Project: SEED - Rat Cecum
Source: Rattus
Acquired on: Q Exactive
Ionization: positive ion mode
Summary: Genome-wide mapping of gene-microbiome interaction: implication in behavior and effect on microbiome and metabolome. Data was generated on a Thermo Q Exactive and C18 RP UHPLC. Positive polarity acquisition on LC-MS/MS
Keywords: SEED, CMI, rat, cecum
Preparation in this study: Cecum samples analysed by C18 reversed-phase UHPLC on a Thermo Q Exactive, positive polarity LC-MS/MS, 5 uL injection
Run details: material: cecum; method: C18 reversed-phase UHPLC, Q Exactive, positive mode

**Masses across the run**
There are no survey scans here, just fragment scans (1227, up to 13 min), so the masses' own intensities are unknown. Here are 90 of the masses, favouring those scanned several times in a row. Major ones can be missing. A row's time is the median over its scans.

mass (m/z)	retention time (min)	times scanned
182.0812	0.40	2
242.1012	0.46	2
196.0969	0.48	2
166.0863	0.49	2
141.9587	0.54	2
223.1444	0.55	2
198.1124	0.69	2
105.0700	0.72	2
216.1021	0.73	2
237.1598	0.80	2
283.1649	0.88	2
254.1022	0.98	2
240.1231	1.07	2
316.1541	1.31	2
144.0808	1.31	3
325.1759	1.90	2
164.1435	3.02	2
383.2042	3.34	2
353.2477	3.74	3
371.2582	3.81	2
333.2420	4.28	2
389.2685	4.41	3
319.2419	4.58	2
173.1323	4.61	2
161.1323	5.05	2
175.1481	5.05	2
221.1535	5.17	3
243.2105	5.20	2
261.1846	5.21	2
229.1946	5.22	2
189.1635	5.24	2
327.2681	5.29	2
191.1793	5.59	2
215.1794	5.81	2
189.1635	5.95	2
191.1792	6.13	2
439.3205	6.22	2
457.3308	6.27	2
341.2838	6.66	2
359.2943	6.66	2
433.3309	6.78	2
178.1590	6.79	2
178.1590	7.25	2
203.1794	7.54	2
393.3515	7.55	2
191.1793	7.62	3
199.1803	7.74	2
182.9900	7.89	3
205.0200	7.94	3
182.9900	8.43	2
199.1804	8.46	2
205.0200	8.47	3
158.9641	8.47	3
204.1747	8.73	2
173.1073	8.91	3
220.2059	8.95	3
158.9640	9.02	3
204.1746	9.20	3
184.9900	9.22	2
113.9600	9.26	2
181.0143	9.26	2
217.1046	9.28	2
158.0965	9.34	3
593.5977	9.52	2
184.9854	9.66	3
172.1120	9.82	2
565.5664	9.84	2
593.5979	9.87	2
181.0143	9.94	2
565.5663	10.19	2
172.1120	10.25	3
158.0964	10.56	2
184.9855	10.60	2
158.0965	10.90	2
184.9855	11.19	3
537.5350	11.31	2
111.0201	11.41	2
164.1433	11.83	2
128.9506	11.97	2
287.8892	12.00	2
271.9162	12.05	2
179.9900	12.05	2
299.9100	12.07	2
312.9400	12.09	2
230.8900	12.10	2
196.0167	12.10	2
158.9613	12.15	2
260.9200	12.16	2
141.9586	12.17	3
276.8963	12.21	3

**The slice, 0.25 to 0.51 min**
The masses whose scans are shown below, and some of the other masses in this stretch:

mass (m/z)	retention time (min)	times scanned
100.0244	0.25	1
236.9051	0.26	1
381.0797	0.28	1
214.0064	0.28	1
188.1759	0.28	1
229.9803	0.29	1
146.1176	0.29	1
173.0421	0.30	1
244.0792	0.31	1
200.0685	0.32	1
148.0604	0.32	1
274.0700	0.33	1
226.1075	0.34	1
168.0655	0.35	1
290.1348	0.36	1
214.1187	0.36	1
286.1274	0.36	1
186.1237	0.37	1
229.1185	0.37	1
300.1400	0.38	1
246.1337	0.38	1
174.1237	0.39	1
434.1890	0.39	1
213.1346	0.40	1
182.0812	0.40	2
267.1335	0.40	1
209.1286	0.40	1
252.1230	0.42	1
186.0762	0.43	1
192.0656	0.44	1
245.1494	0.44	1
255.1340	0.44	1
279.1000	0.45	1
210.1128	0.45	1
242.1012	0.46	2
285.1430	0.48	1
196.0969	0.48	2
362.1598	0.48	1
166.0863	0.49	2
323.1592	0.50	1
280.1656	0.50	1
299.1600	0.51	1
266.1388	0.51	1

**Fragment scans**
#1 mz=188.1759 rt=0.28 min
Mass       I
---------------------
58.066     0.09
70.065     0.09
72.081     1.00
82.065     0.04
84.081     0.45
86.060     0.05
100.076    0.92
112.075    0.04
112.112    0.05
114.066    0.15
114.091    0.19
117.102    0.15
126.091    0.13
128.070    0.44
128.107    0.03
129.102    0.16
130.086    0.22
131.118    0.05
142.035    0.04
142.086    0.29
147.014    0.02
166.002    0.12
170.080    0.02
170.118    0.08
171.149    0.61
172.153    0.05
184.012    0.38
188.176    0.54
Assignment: [M+H]+ of N1-Acetylspermidine (C9H21N3O); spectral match. CC(=O)NCCCNCCCCN. Compound class: Organic acids and derivatives / Carboximidic acids and derivatives.
Peak formulas, by exact mass: m/z 188.176 C9H22N3O+ precursor | m/z 171.149 C9H19N2O+ | m/z 131.118 C6H15N2O+ (*CNCCCNC(C)=O) | m/z 129.102 C6H13N2O+ (*CNCCCNC(C)=O) | m/z 117.102 C5H13N2O+ (*NCCCNC(C)=O) | m/z 114.091 C6H12NO+ | m/z 112.112 C7H14N+ | m/z 100.076 C5H10NO+ (*CCCNC(C)=O) | m/z 84.081 C5H10N+ | m/z 82.065 C5H8N+ | m/z 72.081 C4H10N+ (*CCCCN) | m/z 70.065 C4H8N+ | m/z 58.066 C3H8N+

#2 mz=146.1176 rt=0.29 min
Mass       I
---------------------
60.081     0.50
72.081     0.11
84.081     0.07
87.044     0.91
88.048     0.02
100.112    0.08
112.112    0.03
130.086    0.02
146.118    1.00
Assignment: Composition C7H16NO2+; not identified further.
Peak formulas, by exact mass: m/z 146.118 C7H16NO2+ precursor | m/z 100.112 C6H14N+ | m/z 87.044 C4H7O2+ | m/z 84.081 C5H10N+ | m/z 72.081 C4H10N+ | m/z 60.081 C3H10N+

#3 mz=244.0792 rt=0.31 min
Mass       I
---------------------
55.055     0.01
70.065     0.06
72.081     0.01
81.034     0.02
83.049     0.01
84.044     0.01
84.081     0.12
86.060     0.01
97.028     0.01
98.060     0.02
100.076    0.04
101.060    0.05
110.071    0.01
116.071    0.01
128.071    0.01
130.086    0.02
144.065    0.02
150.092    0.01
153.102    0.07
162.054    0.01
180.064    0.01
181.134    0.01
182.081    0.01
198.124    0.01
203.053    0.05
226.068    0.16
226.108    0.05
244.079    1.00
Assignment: Likely formula C8H15NO6 ([M+Na]+, ion C8H15NNaO6+). Class: Organooxygen compounds.
Peak formulas, by exact mass: m/z 244.079 C8H15NNaO6+ precursor | m/z 226.068 C8H13NNaO5+ | m/z 203.053 C6H12NaO6+ | m/z 180.064 C7H11NNaO3+ | m/z 144.065 C6H10NO3+ | m/z 130.086 C6H12NO2+ | m/z 128.071 C6H10NO2+ | m/z 116.071 C5H10NO2+ | m/z 101.060 C5H9O2+ | m/z 100.076 C5H10NO+ | m/z 98.060 C5H8NO+ | m/z 97.028 C5H5O2+ | m/z 86.060 C4H8NO+ | m/z 84.081 C5H10N+ | m/z 84.044 C4H6NO+ | m/z 83.049 C5H7O+ | m/z 81.034 C5H5O+ | m/z 72.081 C4H10N+ | m/z 70.065 C4H8N+ | m/z 55.055 C4H7+

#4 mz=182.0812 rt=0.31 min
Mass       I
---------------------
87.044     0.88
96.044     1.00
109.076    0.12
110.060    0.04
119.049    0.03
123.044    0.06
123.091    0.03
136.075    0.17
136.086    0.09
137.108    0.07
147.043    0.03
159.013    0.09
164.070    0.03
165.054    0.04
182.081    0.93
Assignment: Composition C9H12NO3+; not identified further.
Peak formulas, by exact mass: m/z 182.081 C9H12NO3+ precursor | m/z 165.054 C9H9O3+ | m/z 136.075 C8H10NO+ | m/z 123.044 C7H7O2+ | m/z 96.044 C5H6NO+ | m/z 87.044 C4H7O2+

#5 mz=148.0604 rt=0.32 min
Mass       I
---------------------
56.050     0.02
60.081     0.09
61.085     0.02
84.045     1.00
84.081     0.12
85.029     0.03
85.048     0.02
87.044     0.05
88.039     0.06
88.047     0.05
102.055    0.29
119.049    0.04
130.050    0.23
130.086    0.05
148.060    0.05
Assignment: [M+H]+ of glutamic acid (C5H9NO4); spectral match. NC(CCC(=O)O)C(=O)O. (Carboxylic acids and derivatives).
Peak formulas, by exact mass: m/z 148.060 C5H10NO4+ precursor | m/z 130.050 C5H8NO3+ | m/z 102.055 C4H8NO2+ | m/z 85.029 C4H5O2+ | m/z 84.045 C4H6NO+ | m/z 56.050 C3H6N+

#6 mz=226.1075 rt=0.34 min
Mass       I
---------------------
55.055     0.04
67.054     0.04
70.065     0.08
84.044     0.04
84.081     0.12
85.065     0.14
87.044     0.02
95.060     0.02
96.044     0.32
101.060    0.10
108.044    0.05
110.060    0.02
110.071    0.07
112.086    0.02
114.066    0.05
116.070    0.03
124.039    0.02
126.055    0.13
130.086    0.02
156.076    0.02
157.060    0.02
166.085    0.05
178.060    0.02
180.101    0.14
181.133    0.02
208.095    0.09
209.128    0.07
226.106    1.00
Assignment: Composition C11H16NO4+; not identified further.
Peak formulas, by exact mass: m/z 226.106 C11H16NO4+ precursor | m/z 180.101 C10H14NO2+ | m/z 166.085 C9H12NO2+ | m/z 130.086 C6H12NO2+ | m/z 126.055 C6H8NO2+ | m/z 124.039 C6H6NO2+ | m/z 116.070 C5H10NO2+ | m/z 110.060 C6H8NO+ | m/z 108.044 C6H6NO+ | m/z 101.060 C5H9O2+ | m/z 96.044 C5H6NO+ | m/z 87.044 C4H7O2+ | m/z 85.065 C5H9O+ | m/z 84.081 C5H10N+ | m/z 84.044 C4H6NO+ | m/z 70.065 C4H8N+ | m/z 67.054 C5H7+ | m/z 55.055 C4H7+

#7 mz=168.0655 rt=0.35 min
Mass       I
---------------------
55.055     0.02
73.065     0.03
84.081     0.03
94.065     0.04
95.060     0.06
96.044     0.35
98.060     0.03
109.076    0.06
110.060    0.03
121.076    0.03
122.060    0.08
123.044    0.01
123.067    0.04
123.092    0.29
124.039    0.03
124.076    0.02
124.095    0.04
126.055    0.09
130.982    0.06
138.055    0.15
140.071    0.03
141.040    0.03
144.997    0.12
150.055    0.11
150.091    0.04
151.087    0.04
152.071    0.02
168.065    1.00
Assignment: Composition C8H10NO3+; not identified further.
Peak formulas, by exact mass: m/z 168.065 C8H10NO3+ precursor | m/z 150.055 C8H8NO2+ | m/z 140.071 C7H10NO2+ | m/z 138.055 C7H8NO2+ | m/z 126.055 C6H8NO2+ | m/z 124.076 C7H10NO+ | m/z 124.039 C6H6NO2+ | m/z 123.067 C7H9NO+• | m/z 123.044 C7H7O2+ | m/z 122.060 C7H8NO+ | m/z 110.060 C6H8NO+ | m/z 98.060 C5H8NO+ | m/z 96.044 C5H6NO+ | m/z 94.065 C6H8N+ | m/z 84.081 C5H10N+ | m/z 55.055 C4H7+

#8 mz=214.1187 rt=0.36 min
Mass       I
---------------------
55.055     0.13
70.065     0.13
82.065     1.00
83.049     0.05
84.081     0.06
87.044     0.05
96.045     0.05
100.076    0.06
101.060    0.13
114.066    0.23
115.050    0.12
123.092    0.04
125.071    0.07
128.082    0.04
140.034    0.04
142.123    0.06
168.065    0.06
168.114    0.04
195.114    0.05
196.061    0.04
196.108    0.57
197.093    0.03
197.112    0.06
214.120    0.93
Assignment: Composition C9H16N3O3+; not identified further.
Peak formulas, by exact mass: m/z 214.120 C9H16N3O3+ precursor | m/z 196.108 C9H14N3O2+ | m/z 168.065 C8H10NO3+ | m/z 142.123 C8H16NO+ | m/z 125.071 C6H9N2O+ | m/z 123.092 C7H11N2+ | m/z 115.050 C4H7N2O2+ | m/z 114.066 C4H8N3O+ | m/z 101.060 C5H9O2+ | m/z 100.076 C5H10NO+ | m/z 96.045 C5H6NO+ | m/z 87.044 C4H7O2+ | m/z 84.081 C5H10N+ | m/z 83.049 C5H7O+ | m/z 82.065 C5H8N+ | m/z 70.065 C4H8N+ | m/z 55.055 C4H7+

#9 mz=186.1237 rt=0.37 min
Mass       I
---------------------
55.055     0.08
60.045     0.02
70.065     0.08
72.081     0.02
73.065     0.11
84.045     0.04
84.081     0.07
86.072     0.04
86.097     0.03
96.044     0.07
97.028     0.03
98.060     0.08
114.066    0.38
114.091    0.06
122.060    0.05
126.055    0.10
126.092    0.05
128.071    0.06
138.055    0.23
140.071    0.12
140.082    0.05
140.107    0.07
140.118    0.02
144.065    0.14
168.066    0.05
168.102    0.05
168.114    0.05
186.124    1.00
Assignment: Composition C8H16N3O2+; not identified further.
Peak formulas, by exact mass: m/z 186.124 C8H16N3O2+ precursor | m/z 168.114 C8H14N3O+ | m/z 140.118 C7H14N3+ | m/z 140.082 C6H10N3O+ | m/z 140.071 C7H10NO2+ | m/z 128.071 C6H10NO2+ | m/z 126.092 C7H12NO+ | m/z 126.055 C6H8NO2+ | m/z 122.060 C7H8NO+ | m/z 114.091 C6H12NO+ | m/z 114.066 C4H8N3O+ | m/z 98.060 C5H8NO+ | m/z 97.028 C5H5O2+ | m/z 96.044 C5H6NO+ | m/z 86.097 C5H12N+ | m/z 86.072 C3H8N3+ | m/z 84.081 C5H10N+ | m/z 84.045 C4H6NO+ | m/z 73.065 C4H9O+ | m/z 72.081 C4H10N+ | m/z 70.065 C4H8N+ | m/z 60.045 C2H6NO+ | m/z 55.055 C4H7+

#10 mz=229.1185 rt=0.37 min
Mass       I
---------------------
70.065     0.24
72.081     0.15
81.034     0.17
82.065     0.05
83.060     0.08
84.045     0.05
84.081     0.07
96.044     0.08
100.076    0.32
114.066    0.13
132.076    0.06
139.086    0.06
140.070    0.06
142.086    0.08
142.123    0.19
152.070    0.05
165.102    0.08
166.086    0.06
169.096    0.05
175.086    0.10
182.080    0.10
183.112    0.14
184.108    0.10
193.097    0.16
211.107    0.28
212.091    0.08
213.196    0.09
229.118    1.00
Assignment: Composition C10H17N2O4+; not identified further.
Peak formulas, by exact mass: m/z 229.118 C10H17N2O4+ precursor | m/z 193.097 C10H13N2O2+ | m/z 183.112 C9H15N2O2+ | m/z 182.080 C9H12NO3+ | m/z 175.086 C10H11N2O+ | m/z 169.096 C8H13N2O2+ | m/z 166.086 C9H12NO2+ | m/z 165.102 C9H13N2O+ | m/z 152.070 C8H10NO2+ | m/z 142.123 C8H16NO+ | m/z 142.086 C7H12NO2+ | m/z 140.070 C7H10NO2+ | m/z 139.086 C7H11N2O+ | m/z 100.076 C5H10NO+ | m/z 96.044 C5H6NO+ | m/z 84.081 C5H10N+ | m/z 84.045 C4H6NO+ | m/z 83.060 C4H7N2+ | m/z 82.065 C5H8N+ | m/z 81.034 C5H5O+ | m/z 72.081 C4H10N+ | m/z 70.065 C4H8N+

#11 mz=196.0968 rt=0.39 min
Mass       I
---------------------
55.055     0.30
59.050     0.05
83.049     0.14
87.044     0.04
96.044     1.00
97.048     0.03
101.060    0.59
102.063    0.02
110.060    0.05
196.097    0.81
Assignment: Composition C10H14NO3+; not identified further.
Peak formulas, by exact mass: m/z 196.097 C10H14NO3+ precursor | m/z 110.060 C6H8NO+ | m/z 101.060 C5H9O2+ | m/z 96.044 C5H6NO+ | m/z 87.044 C4H7O2+ | m/z 83.049 C5H7O+ | m/z 59.050 C3H7O+ | m/z 55.055 C4H7+

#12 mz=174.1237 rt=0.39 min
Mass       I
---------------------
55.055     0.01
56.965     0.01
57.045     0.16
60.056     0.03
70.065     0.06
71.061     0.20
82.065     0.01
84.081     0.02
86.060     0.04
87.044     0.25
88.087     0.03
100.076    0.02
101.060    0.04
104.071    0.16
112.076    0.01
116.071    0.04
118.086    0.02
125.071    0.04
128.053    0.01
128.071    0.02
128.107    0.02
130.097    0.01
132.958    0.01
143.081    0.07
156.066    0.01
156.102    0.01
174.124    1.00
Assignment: Likely formula C7H15N3O2 ([M+H]+, ion C7H16N3O2+). Class: Carboxylic acids and derivatives.
Chance of each structure for C7H15N3O2 [M+H]+: CN=C(NC)NCCCC(=O)O (in silico), p=21% | other, p=79%
Peak formulas, by exact mass: m/z 174.124 C7H16N3O2+ precursor | m/z 143.081 C6H11N2O2+ | m/z 130.097 C5H12N3O+ | m/z 128.071 C6H10NO2+ | m/z 125.071 C6H9N2O+ | m/z 118.086 C5H12NO2+ | m/z 116.071 C5H10NO2+ | m/z 104.071 C4H10NO2+ | m/z 101.060 C5H9O2+ | m/z 100.076 C5H10NO+ | m/z 88.087 C3H10N3+ | m/z 87.044 C4H7O2+ | m/z 86.060 C4H8NO+ | m/z 84.081 C5H10N+ | m/z 71.061 C3H7N2+ | m/z 70.065 C4H8N+ | m/z 57.045 C2H5N2+

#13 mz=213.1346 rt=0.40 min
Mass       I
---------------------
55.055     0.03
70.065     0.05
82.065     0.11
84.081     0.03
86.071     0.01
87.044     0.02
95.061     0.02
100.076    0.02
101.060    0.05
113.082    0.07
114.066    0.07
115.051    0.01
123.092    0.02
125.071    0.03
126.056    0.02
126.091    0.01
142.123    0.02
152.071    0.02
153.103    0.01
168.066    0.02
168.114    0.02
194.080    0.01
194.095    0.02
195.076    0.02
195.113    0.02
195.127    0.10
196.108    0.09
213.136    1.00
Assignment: Composition C9H17N4O2+; not identified further.
Peak formulas, by exact mass: m/z 213.136 C9H17N4O2+ precursor | m/z 196.108 C9H14N3O2+ | m/z 168.114 C8H14N3O+ | m/z 153.103 C8H13N2O+ | m/z 152.071 C8H10NO2+ | m/z 142.123 C8H16NO+ | m/z 126.091 C7H12NO+ | m/z 126.056 C6H8NO2+ | m/z 125.071 C6H9N2O+ | m/z 123.092 C7H11N2+ | m/z 115.051 C4H7N2O2+ | m/z 114.066 C4H8N3O+ | m/z 113.082 C4H9N4+ | m/z 101.060 C5H9O2+ | m/z 100.076 C5H10NO+ | m/z 95.061 C5H7N2+ | m/z 87.044 C4H7O2+ | m/z 86.071 C3H8N3+ | m/z 84.081 C5H10N+ | m/z 82.065 C5H8N+ | m/z 70.065 C4H8N+ | m/z 55.055 C4H7+

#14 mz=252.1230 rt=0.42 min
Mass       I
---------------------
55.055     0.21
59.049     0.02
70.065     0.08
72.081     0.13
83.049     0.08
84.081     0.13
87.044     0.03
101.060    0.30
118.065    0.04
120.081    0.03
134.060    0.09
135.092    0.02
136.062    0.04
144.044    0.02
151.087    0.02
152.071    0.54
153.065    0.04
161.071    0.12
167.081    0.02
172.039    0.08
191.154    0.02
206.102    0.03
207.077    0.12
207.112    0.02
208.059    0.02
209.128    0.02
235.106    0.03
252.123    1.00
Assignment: Composition C13H18NO4+; not identified further.
Peak formulas, by exact mass: m/z 252.123 C13H18NO4+ precursor | m/z 172.039 C10H6NO2+ | m/z 152.071 C8H10NO2+ | m/z 134.060 C8H8NO+ | m/z 120.081 C8H10N+ | m/z 118.065 C8H8N+ | m/z 101.060 C5H9O2+ | m/z 87.044 C4H7O2+ | m/z 84.081 C5H10N+ | m/z 83.049 C5H7O+ | m/z 72.081 C4H10N+ | m/z 70.065 C4H8N+ | m/z 55.055 C4H7+

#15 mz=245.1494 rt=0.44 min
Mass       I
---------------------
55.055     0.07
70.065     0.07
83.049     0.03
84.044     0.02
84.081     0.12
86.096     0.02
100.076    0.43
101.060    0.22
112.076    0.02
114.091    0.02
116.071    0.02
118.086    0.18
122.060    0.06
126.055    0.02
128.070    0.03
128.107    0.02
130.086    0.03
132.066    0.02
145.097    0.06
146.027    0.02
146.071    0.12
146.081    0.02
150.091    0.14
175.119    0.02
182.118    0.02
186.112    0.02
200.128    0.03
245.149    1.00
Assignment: Composition C11H21N2O4+; not identified further. Class: Carboxylic acids and derivatives.
Peak formulas, by exact mass: m/z 245.149 C11H21N2O4+ precursor | m/z 200.128 C10H18NO3+ | m/z 186.112 C9H16NO3+ | m/z 182.118 C10H16NO2+ | m/z 150.091 C9H12NO+ | m/z 145.097 C6H13N2O2+ | m/z 132.066 C5H10NO3+ | m/z 130.086 C6H12NO2+ | m/z 128.107 C7H14NO+ | m/z 128.070 C6H10NO2+ | m/z 126.055 C6H8NO2+ | m/z 122.060 C7H8NO+ | m/z 118.086 C5H12NO2+ | m/z 116.071 C5H10NO2+ | m/z 112.076 C6H10NO+ | m/z 101.060 C5H9O2+ | m/z 100.076 C5H10NO+ | m/z 86.096 C5H12N+ | m/z 84.081 C5H10N+ | m/z 83.049 C5H7O+ | m/z 70.065 C4H8N+ | m/z 55.055 C4H7+

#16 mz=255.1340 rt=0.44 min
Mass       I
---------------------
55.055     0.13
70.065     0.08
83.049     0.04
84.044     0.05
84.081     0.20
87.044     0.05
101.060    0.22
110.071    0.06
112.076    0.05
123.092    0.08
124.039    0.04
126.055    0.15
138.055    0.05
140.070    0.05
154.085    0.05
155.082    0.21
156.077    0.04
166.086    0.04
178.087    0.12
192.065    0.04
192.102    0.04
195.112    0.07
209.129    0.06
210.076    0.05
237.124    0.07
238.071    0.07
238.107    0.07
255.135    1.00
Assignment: Composition C12H19N2O4+; not identified further.
Chance of each structure for C12H18N2O4 [M+H]+: Pyridosine, Cc1cc(=O)c(O)cn1CCCCC(N)C(=O)O, p=17% | other, p=83%
Peak formulas, by exact mass: m/z 255.135 C12H19N2O4+ precursor | m/z 238.107 C12H16NO4+ | m/z 237.124 C12H17N2O3+ | m/z 210.076 C10H12NO4+ | m/z 209.129 C11H17N2O2+ | m/z 195.112 C10H15N2O2+ | m/z 192.102 C11H14NO2+ | m/z 192.065 C10H10NO3+ | m/z 178.087 C10H12NO2+ | m/z 166.086 C9H12NO2+ | m/z 155.082 C7H11N2O2+ | m/z 154.085 C8H12NO2+ | m/z 140.070 C7H10NO2+ | m/z 138.055 C7H8NO2+ | m/z 126.055 C6H8NO2+ | m/z 124.039 C6H6NO2+ | m/z 123.092 C7H11N2+ | m/z 112.076 C6H10NO+ | m/z 101.060 C5H9O2+ | m/z 87.044 C4H7O2+ | m/z 84.081 C5H10N+ | m/z 84.044 C4H6NO+ | m/z 83.049 C5H7O+ | m/z 70.065 C4H8N+ | m/z 55.055 C4H7+

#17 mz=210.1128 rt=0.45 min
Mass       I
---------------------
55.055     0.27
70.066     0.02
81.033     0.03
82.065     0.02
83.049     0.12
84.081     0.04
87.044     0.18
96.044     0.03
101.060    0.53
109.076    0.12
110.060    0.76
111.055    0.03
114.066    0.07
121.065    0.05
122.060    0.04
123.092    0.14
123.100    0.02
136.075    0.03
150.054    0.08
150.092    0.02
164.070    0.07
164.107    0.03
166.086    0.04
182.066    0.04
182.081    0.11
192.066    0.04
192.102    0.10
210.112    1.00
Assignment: Composition C11H16NO3+; not identified further.
Chance of each structure for C11H15NO3 [M+H]+: 5-(4-methyl-2-oxo-1-pyridinyl)pentanoic acid, Cc1ccn(CCCCC(=O)O)c(=O)c1, p=6% | 5-(3-methyl-2-oxo-1-pyridinyl)pentanoic acid, Cc1cccn(CCCCC(=O)O)c1=O, p=4% | other, p=90%
Peak formulas, by exact mass: m/z 210.112 C11H16NO3+ precursor | m/z 192.102 C11H14NO2+ | m/z 182.081 C9H12NO3+ | m/z 166.086 C9H12NO2+ | m/z 164.107 C10H14NO+ | m/z 164.070 C9H10NO2+ | m/z 150.054 C8H8NO2+ | m/z 136.075 C8H10NO+ | m/z 122.060 C7H8NO+ | m/z 121.065 C8H9O+ | m/z 110.060 C6H8NO+ | m/z 101.060 C5H9O2+ | m/z 96.044 C5H6NO+ | m/z 87.044 C4H7O2+ | m/z 84.081 C5H10N+ | m/z 83.049 C5H7O+ | m/z 55.055 C4H7+

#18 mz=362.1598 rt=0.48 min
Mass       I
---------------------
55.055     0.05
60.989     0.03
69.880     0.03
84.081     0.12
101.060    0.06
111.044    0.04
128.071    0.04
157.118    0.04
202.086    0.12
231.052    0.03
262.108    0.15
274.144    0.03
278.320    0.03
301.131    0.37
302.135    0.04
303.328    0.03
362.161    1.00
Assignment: Precursor ion composition C19H24NO6+; no structure assigned.
Peak formulas, by exact mass: m/z 362.161 C19H24NO6+ precursor | m/z 301.131 C17H19NO4+• | m/z 274.144 C16H20NO3+ | m/z 262.108 C14H16NO4+ | m/z 202.086 C12H12NO2+ | m/z 111.044 C6H7O2+ | m/z 101.060 C5H9O2+ | m/z 55.055 C4H7+

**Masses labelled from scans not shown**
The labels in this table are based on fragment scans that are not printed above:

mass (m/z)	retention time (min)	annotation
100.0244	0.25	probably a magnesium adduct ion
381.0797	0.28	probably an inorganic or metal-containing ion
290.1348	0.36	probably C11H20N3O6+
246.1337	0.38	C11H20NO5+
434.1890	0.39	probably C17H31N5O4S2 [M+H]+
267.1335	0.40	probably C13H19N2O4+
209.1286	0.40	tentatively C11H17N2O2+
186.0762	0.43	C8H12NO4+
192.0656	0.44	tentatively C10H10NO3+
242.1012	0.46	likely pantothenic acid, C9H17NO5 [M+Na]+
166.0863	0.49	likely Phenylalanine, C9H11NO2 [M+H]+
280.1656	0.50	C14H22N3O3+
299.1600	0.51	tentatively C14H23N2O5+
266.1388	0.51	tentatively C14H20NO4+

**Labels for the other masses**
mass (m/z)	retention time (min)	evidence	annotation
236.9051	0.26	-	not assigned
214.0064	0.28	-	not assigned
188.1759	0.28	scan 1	putatively N1-Acetylspermidine, C9H21N3O [M+H]+
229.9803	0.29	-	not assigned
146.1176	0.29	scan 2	C7H16NO2+
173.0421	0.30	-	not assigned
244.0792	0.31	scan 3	probably C8H15NO6 [M+Na]+
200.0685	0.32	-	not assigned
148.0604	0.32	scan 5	putatively glutamic acid, C5H9NO4 [M+H]+
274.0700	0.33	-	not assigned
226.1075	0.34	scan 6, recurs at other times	C11H16NO4+ (perhaps background, or a peak's tail)
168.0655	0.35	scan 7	C8H10NO3+
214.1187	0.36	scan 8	C9H16N3O3+
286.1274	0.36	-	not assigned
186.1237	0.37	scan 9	C8H16N3O2+
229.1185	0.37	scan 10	C10H17N2O4+
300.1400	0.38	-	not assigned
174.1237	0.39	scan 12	probably C7H15N3O2 [M+H]+
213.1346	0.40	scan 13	C9H17N4O2+
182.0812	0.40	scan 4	C9H12NO3+
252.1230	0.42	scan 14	C13H18NO4+
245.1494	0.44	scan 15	C11H21N2O4+
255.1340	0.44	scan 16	C12H19N2O4+
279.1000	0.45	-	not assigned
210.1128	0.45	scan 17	C11H16NO3+
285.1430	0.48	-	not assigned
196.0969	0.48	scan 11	C10H14NO3+
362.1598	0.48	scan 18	C19H24NO6+
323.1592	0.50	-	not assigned